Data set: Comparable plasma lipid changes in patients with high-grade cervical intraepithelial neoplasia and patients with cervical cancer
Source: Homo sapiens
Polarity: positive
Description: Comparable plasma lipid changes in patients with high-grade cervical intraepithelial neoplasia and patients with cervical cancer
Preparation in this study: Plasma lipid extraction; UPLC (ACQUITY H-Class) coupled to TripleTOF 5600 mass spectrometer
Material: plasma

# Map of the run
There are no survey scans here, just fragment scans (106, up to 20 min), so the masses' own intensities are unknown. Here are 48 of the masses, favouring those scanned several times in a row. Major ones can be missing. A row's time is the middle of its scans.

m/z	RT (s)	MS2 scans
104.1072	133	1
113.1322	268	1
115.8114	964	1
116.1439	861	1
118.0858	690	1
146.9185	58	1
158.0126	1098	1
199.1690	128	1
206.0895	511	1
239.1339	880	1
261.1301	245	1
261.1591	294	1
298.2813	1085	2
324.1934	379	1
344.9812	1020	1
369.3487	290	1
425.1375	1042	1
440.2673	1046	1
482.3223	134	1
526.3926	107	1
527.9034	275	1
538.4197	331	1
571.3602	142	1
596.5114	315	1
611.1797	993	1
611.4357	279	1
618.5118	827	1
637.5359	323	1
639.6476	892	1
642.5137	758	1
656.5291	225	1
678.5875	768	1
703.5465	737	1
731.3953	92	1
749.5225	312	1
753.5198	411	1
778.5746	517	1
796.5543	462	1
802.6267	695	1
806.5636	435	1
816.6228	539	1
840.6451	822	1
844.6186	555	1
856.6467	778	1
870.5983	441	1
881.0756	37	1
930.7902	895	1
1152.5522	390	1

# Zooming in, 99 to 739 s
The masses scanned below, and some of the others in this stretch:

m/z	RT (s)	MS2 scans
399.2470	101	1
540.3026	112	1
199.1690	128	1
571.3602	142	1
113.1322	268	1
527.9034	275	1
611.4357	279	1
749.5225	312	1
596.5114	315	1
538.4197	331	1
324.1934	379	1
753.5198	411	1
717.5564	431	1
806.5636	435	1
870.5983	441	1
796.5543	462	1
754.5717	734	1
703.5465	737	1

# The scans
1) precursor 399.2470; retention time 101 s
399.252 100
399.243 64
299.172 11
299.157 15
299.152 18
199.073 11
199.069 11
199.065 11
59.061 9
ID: Best ion formula, uncertain: C18H40O7P+. This scan alone may not settle the call.

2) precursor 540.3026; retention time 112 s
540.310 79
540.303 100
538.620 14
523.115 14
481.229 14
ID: Best ion formula, uncertain: C26H48NNaO7P+. This scan alone may not settle the call.

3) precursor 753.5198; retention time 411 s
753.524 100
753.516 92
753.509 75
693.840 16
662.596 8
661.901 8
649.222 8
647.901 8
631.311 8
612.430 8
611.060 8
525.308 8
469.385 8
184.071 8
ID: Best ion formula, uncertain: C42H75NO8P+. What was isolated is the M+1 isotope of that ion.

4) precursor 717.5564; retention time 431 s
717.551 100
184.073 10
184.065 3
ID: Ion C39H78N2O7P+, likely [M+H]+ of C39H77N2O7P; structure open. (p = 0.75).
Fragment ions:
717.551 precursor
184.073 C5H15NO4P+

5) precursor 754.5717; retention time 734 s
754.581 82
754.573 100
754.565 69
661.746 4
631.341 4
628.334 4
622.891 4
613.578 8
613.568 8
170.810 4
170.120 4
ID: Best ion formula, uncertain: C41H82NNaO7P+. This ion alone may not settle the call.

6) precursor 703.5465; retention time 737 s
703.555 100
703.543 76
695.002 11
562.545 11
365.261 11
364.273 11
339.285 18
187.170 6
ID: Best ion formula, uncertain: C39H77NO7P+. What was isolated is the M+1 isotope of that ion. (p = 0.76)

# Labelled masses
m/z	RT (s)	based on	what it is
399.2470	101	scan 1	tentatively C18H40O7P+
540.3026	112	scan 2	tentatively C26H48NNaO7P+
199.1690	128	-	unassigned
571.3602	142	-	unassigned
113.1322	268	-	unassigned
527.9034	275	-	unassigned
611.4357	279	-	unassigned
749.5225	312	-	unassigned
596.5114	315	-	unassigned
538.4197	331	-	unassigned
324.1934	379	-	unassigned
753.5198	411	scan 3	perhaps an isotope peak of C42H75NO8P+
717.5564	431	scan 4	probably C39H77N2O7P [M+H]+
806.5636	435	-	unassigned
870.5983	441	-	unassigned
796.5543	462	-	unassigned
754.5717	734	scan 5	tentatively C41H82NNaO7P+
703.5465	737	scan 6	perhaps an isotope peak of C39H77NO7P+